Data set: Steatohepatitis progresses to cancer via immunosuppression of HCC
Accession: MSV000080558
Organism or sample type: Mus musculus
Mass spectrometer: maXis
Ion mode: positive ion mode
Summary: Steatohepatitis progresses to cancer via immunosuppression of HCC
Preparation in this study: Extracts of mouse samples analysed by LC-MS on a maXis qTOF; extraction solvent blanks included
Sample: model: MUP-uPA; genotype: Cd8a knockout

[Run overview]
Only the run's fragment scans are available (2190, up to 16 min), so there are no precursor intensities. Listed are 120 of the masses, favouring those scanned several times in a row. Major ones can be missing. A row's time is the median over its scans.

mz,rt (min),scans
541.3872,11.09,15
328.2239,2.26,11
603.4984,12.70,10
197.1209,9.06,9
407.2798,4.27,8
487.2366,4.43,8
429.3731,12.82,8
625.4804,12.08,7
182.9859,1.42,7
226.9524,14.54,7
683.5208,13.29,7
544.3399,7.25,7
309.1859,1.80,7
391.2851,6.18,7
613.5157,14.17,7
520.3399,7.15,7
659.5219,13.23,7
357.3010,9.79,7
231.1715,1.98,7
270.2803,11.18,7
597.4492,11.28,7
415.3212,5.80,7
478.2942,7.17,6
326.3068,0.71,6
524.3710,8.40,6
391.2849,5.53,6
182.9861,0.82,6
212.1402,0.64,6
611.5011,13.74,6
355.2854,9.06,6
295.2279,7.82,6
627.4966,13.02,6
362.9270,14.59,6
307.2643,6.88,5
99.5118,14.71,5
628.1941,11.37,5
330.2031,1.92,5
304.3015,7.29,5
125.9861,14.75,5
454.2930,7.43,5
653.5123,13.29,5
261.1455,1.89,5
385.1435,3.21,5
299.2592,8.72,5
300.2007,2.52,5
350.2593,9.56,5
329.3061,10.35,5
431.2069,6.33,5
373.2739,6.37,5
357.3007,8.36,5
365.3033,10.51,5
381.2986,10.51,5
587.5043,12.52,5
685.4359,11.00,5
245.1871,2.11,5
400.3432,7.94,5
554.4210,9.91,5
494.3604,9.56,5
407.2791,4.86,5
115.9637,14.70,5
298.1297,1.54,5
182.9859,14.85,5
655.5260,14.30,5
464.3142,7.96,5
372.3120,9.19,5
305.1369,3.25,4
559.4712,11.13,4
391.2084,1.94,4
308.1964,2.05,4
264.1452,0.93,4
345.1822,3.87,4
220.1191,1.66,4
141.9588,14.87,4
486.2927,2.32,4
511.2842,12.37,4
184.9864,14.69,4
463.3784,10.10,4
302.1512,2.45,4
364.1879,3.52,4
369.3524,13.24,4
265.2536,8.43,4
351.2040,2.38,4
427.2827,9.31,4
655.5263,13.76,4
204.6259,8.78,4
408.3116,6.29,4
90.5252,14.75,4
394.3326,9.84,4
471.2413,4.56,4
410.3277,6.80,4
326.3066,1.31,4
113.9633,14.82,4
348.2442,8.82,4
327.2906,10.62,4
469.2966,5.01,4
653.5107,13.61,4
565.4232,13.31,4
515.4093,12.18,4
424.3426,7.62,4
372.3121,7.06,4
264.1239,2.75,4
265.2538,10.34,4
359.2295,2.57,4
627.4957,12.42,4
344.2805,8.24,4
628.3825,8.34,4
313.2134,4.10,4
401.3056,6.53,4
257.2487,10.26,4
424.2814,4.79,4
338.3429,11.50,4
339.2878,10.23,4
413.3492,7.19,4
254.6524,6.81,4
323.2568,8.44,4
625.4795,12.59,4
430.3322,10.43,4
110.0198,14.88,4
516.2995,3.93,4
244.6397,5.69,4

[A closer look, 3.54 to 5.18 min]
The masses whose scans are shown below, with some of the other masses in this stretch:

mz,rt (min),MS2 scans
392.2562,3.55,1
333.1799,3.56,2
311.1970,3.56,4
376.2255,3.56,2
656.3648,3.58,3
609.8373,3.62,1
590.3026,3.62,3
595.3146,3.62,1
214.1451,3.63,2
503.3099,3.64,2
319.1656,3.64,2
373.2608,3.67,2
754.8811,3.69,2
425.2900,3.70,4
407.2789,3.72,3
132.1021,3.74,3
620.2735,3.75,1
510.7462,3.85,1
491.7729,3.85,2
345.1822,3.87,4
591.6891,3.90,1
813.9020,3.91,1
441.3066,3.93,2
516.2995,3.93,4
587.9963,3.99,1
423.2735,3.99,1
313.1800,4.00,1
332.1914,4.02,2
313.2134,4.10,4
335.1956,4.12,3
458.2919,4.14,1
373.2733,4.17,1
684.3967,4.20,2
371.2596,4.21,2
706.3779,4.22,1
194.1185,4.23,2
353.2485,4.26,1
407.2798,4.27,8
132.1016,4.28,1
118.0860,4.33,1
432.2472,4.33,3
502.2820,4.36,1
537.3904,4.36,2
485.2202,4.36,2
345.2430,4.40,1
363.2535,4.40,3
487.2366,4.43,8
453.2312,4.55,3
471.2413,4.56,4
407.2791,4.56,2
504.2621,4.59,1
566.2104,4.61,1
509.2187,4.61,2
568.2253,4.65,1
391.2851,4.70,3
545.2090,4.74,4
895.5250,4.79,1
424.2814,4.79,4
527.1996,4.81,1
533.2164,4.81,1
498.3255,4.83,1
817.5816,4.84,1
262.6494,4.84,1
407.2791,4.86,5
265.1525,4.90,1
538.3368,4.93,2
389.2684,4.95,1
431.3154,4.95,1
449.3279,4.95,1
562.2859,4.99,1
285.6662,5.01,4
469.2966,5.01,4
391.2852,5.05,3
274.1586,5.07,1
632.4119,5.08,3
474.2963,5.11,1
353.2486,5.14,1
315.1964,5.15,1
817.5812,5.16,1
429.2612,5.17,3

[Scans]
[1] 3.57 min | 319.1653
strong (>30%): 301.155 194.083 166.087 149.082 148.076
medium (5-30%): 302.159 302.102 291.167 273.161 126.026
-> Likely formula C17H22N2O4 ([M+H]+, ion C17H23N2O4+).

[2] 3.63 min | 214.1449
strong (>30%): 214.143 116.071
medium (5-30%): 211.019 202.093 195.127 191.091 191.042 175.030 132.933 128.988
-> Ion formula probably C11H20NO3+.

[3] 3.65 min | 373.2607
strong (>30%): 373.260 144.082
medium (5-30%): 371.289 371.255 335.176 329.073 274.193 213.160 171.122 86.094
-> Composition C21H33N4O2+; not identified further. This scan alone may not settle the call.

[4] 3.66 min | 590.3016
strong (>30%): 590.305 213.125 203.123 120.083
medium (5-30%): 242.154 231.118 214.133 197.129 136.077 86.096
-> Likely formula C29H43N5O6S ([M+H]+, ion C29H44N5O6S+). Estimated probability 0.91. Likely class: Polypeptides. This scan alone may not settle the call.
Peak assignments: 86.096 C5H12N+ | 136.077 C8H10NO+ | 197.129 C10H17N2O2+ | 203.123 C9H19N2OS+ | 213.125 C10H17N2O3+ | 214.133 C13H16N3+ | 231.118 C18H15+ | 242.154 C16H20NO+ | 590.305 C29H44N5O6S+ (precursor)
Possible structures for C29H43N5O6S [M+H]+ (probability): 0.18 CSCCC(NC(=O)C(N)C(C)C)C(=O)NC(Cc1ccccc1)C(=O)N1CCCC1C(=O)N1CCCC1C(=O)O (in silico) | 0.82 none of these

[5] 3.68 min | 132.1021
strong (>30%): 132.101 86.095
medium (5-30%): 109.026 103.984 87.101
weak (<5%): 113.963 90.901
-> Likely formula C6H13NO2 ([M+H]+, ion C6H14NO2+). Estimated probability 0.84. Likely class: Carboxylic acids and derivatives. This scan alone may not settle the call.
Peak assignments: 86.095 C5H12N+ | 132.101 C6H14NO2+ (precursor)
Possible structures for C6H13NO2 [M+H]+ (probability): 0.27 Leucine, CC(C)CC(N)C(=O)O | 0.73 none of these

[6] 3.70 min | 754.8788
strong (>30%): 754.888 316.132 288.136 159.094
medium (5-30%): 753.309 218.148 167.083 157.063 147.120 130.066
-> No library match. No formula scored well. Small ions: 130.066 C9H8N+.

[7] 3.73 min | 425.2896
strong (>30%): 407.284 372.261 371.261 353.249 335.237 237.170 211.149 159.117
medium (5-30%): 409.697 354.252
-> Composition C24H41O6+; not identified further. This scan alone may not settle the call.

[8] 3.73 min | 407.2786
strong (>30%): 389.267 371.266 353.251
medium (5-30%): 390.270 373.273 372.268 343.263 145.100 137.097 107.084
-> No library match. No formula scored well. Neutral losses: H2O to 389.267, CH2O2 + H2O to 343.263. Small ions: 137.097 C9H13O+.

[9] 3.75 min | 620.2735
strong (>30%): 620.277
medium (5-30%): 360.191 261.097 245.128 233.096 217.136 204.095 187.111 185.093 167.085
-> Likely formula C29H41N5O8S ([M+H]+, ion C29H42N5O8S+). Estimated probability 0.84. Likely class: Polypeptides. This scan alone may not settle the call.
Peak assignments: 185.093 C8H13N2O3+ | 187.111 C11H13N3+• | 217.136 C10H21N2OS+ | 245.128 C14H17N2O2+ | 620.277 C29H42N5O8S+ (precursor)
Possible structures for C29H41N5O8S [M+H]+ (probability): 0.19 CSCCC(NC(=O)C(N)CCC(=O)O)C(=O)N1CCCC1C(=O)NC(Cc1ccccc1)C(=O)N1CCCC1C(=O)O (in silico) | 0.81 none of these

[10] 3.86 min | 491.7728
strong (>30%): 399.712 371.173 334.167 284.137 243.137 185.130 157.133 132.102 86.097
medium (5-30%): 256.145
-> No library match. No formula scored well. Small ions: 86.097 C5H12N+.

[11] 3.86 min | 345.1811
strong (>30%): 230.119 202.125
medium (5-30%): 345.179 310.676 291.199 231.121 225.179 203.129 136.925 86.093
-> Ion formula probably C19H25N2O4+. This scan alone may not settle the call.

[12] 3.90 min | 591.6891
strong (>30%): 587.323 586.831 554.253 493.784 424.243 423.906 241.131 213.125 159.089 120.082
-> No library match. No formula scored well. Small ions: 120.082 C8H10N+.

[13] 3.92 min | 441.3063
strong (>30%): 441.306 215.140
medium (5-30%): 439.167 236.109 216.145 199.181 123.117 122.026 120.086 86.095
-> Ion formula probably C22H41N4O5+. This scan alone may not settle the call. Estimated probability 0.77.
Peak assignments: 123.117 C9H15+ | 199.181 C11H23N2O+ | 215.140 C10H19N2O3+ | 441.306 C22H41N4O5+ (precursor)

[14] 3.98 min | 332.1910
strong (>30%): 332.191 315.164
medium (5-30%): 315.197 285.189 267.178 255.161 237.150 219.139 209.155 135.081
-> Ion formula probably C16H30NO4S+. This scan alone may not settle the call.

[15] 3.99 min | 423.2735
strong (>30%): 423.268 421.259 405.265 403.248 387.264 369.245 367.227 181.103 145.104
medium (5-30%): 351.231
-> Ion formula probably C24H39O6+. This scan alone may not settle the call. Some main peaks are unassigned, so the spectrum may be mixed.

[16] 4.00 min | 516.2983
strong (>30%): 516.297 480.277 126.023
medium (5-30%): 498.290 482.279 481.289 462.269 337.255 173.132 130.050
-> Tentatively taurohyocholic acid, CC(CCC(=O)NCCS(=O)(=O)O)C1CCC2C3C(O)C(O)C4CC(O)CCC4(C)C3CCC12C (C26H45NO7S, [M+H]+). Estimated probability 0.52. Likely class: Steroids and steroid derivatives.
Peak assignments: 126.023 C2H8NO3S+ | 130.050 C5H8NO3+ | 173.132 C13H17+ | 462.269 C26H40NO4S+ | 480.277 C26H42NO5S+ | 481.289 C26H43NO5S+• | 498.290 C26H44NO6S+ | 516.297 C26H46NO7S+ (precursor)
Possible structures for C26H45NO7S [M+H]+ (probability): 0.52 taurohyocholic acid, CC(CCC(=O)NCCS(=O)(=O)O)C1CCC2C3C(O)C(O)C4CC(O)CCC4(C)C3CCC12C | 0.07 CC(CCC(=O)NCCS(=O)(=O)O)C1CCC2C3CC(O)C4CC(O)CCC4(C)C3CC(O)C12C | 0.05 CC(CCC(=O)NCCS(=O)(=O)O)C1CCC2C3(O)CCC4CC(O)CCC4(C)C3CC(O)C12C | 0.36 none of these

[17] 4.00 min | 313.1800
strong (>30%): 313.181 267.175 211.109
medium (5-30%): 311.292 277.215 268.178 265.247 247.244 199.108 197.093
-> Composition C20H25O3+; not identified further. Estimated probability 0.97.
Peak assignments: 267.175 C19H23O+ | 313.181 C20H25O3+ (precursor)

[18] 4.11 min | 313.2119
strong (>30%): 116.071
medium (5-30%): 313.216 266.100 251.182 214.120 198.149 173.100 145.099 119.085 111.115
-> Ion formula probably C16H29N2O4+. Estimated probability 0.57.
Peak assignments: 116.071 C5H10NO2+ | 119.085 C9H11+ | 198.149 C11H20NO2+ | 313.216 C16H29N2O4+ (precursor)

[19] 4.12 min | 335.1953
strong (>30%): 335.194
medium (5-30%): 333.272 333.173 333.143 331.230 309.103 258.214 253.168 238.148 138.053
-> Ion formula probably C16H28N2NaO4+. This ion alone may not settle the call.

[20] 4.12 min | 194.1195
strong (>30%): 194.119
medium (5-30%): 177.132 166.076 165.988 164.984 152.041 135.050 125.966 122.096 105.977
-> Ion formula probably C11H16NO2+. This scan alone may not settle the call.

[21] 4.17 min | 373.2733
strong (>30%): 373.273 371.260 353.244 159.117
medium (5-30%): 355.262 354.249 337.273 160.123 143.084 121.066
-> Ion formula probably C24H37O3+.

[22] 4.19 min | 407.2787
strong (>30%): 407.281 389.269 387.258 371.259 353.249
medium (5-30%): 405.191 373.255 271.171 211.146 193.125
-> Composition C24H39O5+; not identified further.

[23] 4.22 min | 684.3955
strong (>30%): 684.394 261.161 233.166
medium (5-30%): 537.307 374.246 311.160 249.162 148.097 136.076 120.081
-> Likely formula C36H53N5O8 ([M+H]+, ion C36H54N5O8+). Estimated probability 0.97. Likely class: Carboxylic acids and derivatives.
Peak assignments: 120.081 C8H10N+ | 136.076 C8H10NO+ | 148.097 C6H14NO3+ | 233.166 C14H21N2O+ | 261.161 C15H21N2O2+ | 311.160 C15H23N2O5+ | 537.307 C30H41N4O5+ | 684.394 C36H54N5O8+ (precursor)

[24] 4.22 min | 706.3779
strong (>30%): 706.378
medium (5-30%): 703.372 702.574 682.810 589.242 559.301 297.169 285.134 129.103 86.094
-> Elutes with scan 23, and together they fit one molecule, C36H53N5O8, as [M+H]+ there and [M+Na]+ here. So this ion is probably C36H53N5NaO8+.
Peak assignments: 129.103 C6H13N2O+ | 706.378 C36H53N5NaO8+ (precursor)

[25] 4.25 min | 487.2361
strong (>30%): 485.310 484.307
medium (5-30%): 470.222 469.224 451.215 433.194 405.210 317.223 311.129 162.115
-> Ion formula probably C24H39O8S+. This scan alone may not settle the call. Some main peaks are unassigned, so the spectrum may be mixed.

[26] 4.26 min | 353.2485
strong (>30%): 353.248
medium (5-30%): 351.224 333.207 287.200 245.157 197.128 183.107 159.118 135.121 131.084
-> Ion formula probably C24H33O2+.

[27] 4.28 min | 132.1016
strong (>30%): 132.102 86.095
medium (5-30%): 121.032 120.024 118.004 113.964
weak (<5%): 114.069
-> Composition C6H14NO2+; not identified further. This scan alone may not settle the call.

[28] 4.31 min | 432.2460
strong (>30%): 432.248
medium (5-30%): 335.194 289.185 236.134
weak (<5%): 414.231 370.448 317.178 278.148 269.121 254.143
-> Ion formula probably C21H35N3NaO5+. This ion alone may not settle the call.

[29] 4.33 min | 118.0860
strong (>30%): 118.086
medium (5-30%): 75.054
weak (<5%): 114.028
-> Ion formula probably C5H12NO2+. This scan alone may not settle the call.

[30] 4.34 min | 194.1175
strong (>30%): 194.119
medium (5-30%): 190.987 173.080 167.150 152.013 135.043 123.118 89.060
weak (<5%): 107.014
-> Composition C11H16NO2+; not identified further.

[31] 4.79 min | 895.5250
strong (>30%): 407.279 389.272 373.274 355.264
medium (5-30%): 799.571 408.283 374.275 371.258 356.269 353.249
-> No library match. No formula scored well.

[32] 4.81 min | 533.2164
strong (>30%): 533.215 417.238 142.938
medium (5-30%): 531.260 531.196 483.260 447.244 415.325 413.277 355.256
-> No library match. No formula scored well.

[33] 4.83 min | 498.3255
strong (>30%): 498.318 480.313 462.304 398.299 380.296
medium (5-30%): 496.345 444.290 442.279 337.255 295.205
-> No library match. No formula scored well. Neutral losses: H2O to 480.313, 2 H2O to 462.304.

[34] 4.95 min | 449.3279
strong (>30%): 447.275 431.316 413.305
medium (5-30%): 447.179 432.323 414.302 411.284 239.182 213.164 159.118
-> Composition C27H45O5+; not identified further. Estimated probability 0.99. Likely class: Steroids and steroid derivatives.
Peak assignments: 213.164 C16H21+ | 413.305 C27H41O3+ | 431.316 C27H43O4+ | 432.323 C27H44O4+•

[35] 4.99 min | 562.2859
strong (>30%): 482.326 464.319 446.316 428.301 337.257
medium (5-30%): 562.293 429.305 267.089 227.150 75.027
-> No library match. No formula scored well. Neutral losses: SO3 to 482.326.

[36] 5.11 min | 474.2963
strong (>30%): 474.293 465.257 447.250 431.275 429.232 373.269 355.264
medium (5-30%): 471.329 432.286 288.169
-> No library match. No formula scored well. Neutral losses: C2H2O to 432.286.

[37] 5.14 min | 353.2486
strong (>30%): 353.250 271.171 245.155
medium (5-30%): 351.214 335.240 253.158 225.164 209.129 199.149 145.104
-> Ion formula probably C24H33O2+. May be an in-source fragment. Estimated probability 0.87.
Peak assignments: 199.149 C15H19+ | 225.164 C17H21+ | 245.155 C16H21O2+ | 253.158 C18H21O+ | 271.171 C18H23O2+ | 353.250 C24H33O2+ (precursor)

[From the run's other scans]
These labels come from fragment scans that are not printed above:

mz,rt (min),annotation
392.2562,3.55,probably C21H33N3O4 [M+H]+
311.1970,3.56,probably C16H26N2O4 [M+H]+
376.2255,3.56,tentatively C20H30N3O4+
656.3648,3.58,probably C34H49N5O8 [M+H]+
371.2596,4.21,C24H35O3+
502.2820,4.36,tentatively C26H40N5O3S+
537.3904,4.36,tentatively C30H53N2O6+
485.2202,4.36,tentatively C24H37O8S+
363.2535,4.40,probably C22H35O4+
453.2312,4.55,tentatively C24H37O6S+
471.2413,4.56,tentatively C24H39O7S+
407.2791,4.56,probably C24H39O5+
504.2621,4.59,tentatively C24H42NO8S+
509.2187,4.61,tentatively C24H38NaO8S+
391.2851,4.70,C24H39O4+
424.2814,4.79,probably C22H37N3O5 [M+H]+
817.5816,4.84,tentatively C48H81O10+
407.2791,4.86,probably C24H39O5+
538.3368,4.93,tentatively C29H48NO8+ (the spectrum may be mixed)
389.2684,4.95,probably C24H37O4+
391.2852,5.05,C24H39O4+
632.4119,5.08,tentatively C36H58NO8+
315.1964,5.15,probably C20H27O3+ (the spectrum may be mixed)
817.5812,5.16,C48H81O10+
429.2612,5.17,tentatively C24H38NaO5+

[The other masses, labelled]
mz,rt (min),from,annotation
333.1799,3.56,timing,probably [M+Na]+ of the molecule that gives 311.1970 (C16H26N2O4)
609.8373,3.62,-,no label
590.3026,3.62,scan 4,probably C29H43N5O6S [M+H]+
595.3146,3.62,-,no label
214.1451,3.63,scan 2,tentatively C11H20NO3+
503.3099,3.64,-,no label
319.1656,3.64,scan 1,probably C17H22N2O4 [M+H]+
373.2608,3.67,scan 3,probably C21H33N4O2+
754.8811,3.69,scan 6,no label
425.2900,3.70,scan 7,probably C24H41O6+
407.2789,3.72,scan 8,no label
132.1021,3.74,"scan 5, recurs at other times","probably C6H13NO2 [M+H]+ (perhaps background, or a peak's tail)"
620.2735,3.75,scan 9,probably C29H41N5O8S [M+H]+
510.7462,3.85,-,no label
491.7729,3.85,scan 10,no label
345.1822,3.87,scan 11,tentatively C19H25N2O4+
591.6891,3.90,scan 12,no label
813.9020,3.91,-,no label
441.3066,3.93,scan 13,tentatively C22H41N4O5+
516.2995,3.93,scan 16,"tentatively taurohyocholic acid, C26H45NO7S [M+H]+"
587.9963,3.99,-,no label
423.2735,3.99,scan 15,tentatively C24H39O6+ (the spectrum may be mixed)
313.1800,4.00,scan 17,C20H25O3+
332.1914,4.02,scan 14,tentatively C16H30NO4S+
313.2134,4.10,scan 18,tentatively C16H29N2O4+
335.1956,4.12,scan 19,tentatively C16H28N2NaO4+
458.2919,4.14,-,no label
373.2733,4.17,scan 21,tentatively C24H37O3+
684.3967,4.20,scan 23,probably C36H53N5O8 [M+H]+
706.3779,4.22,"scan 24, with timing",probably [M+Na]+ of the molecule that gives 684.3967 (C36H53N5O8)
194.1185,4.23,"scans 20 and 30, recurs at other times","tentatively C11H16NO2+ (perhaps background, or a peak's tail)"
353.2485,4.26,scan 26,tentatively C24H33O2+
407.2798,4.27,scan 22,probably C24H39O5+
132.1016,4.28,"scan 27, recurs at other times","probably C6H14NO2+ (perhaps background, or a peak's tail)"
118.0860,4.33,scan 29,tentatively C5H12NO2+
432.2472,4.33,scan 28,tentatively C21H35N3NaO5+
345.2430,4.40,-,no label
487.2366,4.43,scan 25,tentatively C24H39O8S+ (the spectrum may be mixed)
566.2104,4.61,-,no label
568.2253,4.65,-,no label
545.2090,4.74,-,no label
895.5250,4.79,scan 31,no label
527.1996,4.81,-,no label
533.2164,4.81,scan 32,no label
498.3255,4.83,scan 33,no label
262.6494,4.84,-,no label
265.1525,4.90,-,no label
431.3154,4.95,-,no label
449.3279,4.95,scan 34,C27H45O5+
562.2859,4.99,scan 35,no label
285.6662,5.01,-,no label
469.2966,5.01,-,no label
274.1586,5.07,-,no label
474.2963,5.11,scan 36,no label
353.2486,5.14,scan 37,tentatively C24H33O2+

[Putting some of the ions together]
- At 3.56 min, 2 masses probably come from one molecule, C16H26N2O4: 311.1970 [M+H]+ and 333.1799 [M+Na]+.
- At 4.20 min, 2 masses probably come from one molecule, C36H53N5O8: 684.3967 [M+H]+ and 706.3779 [M+Na]+.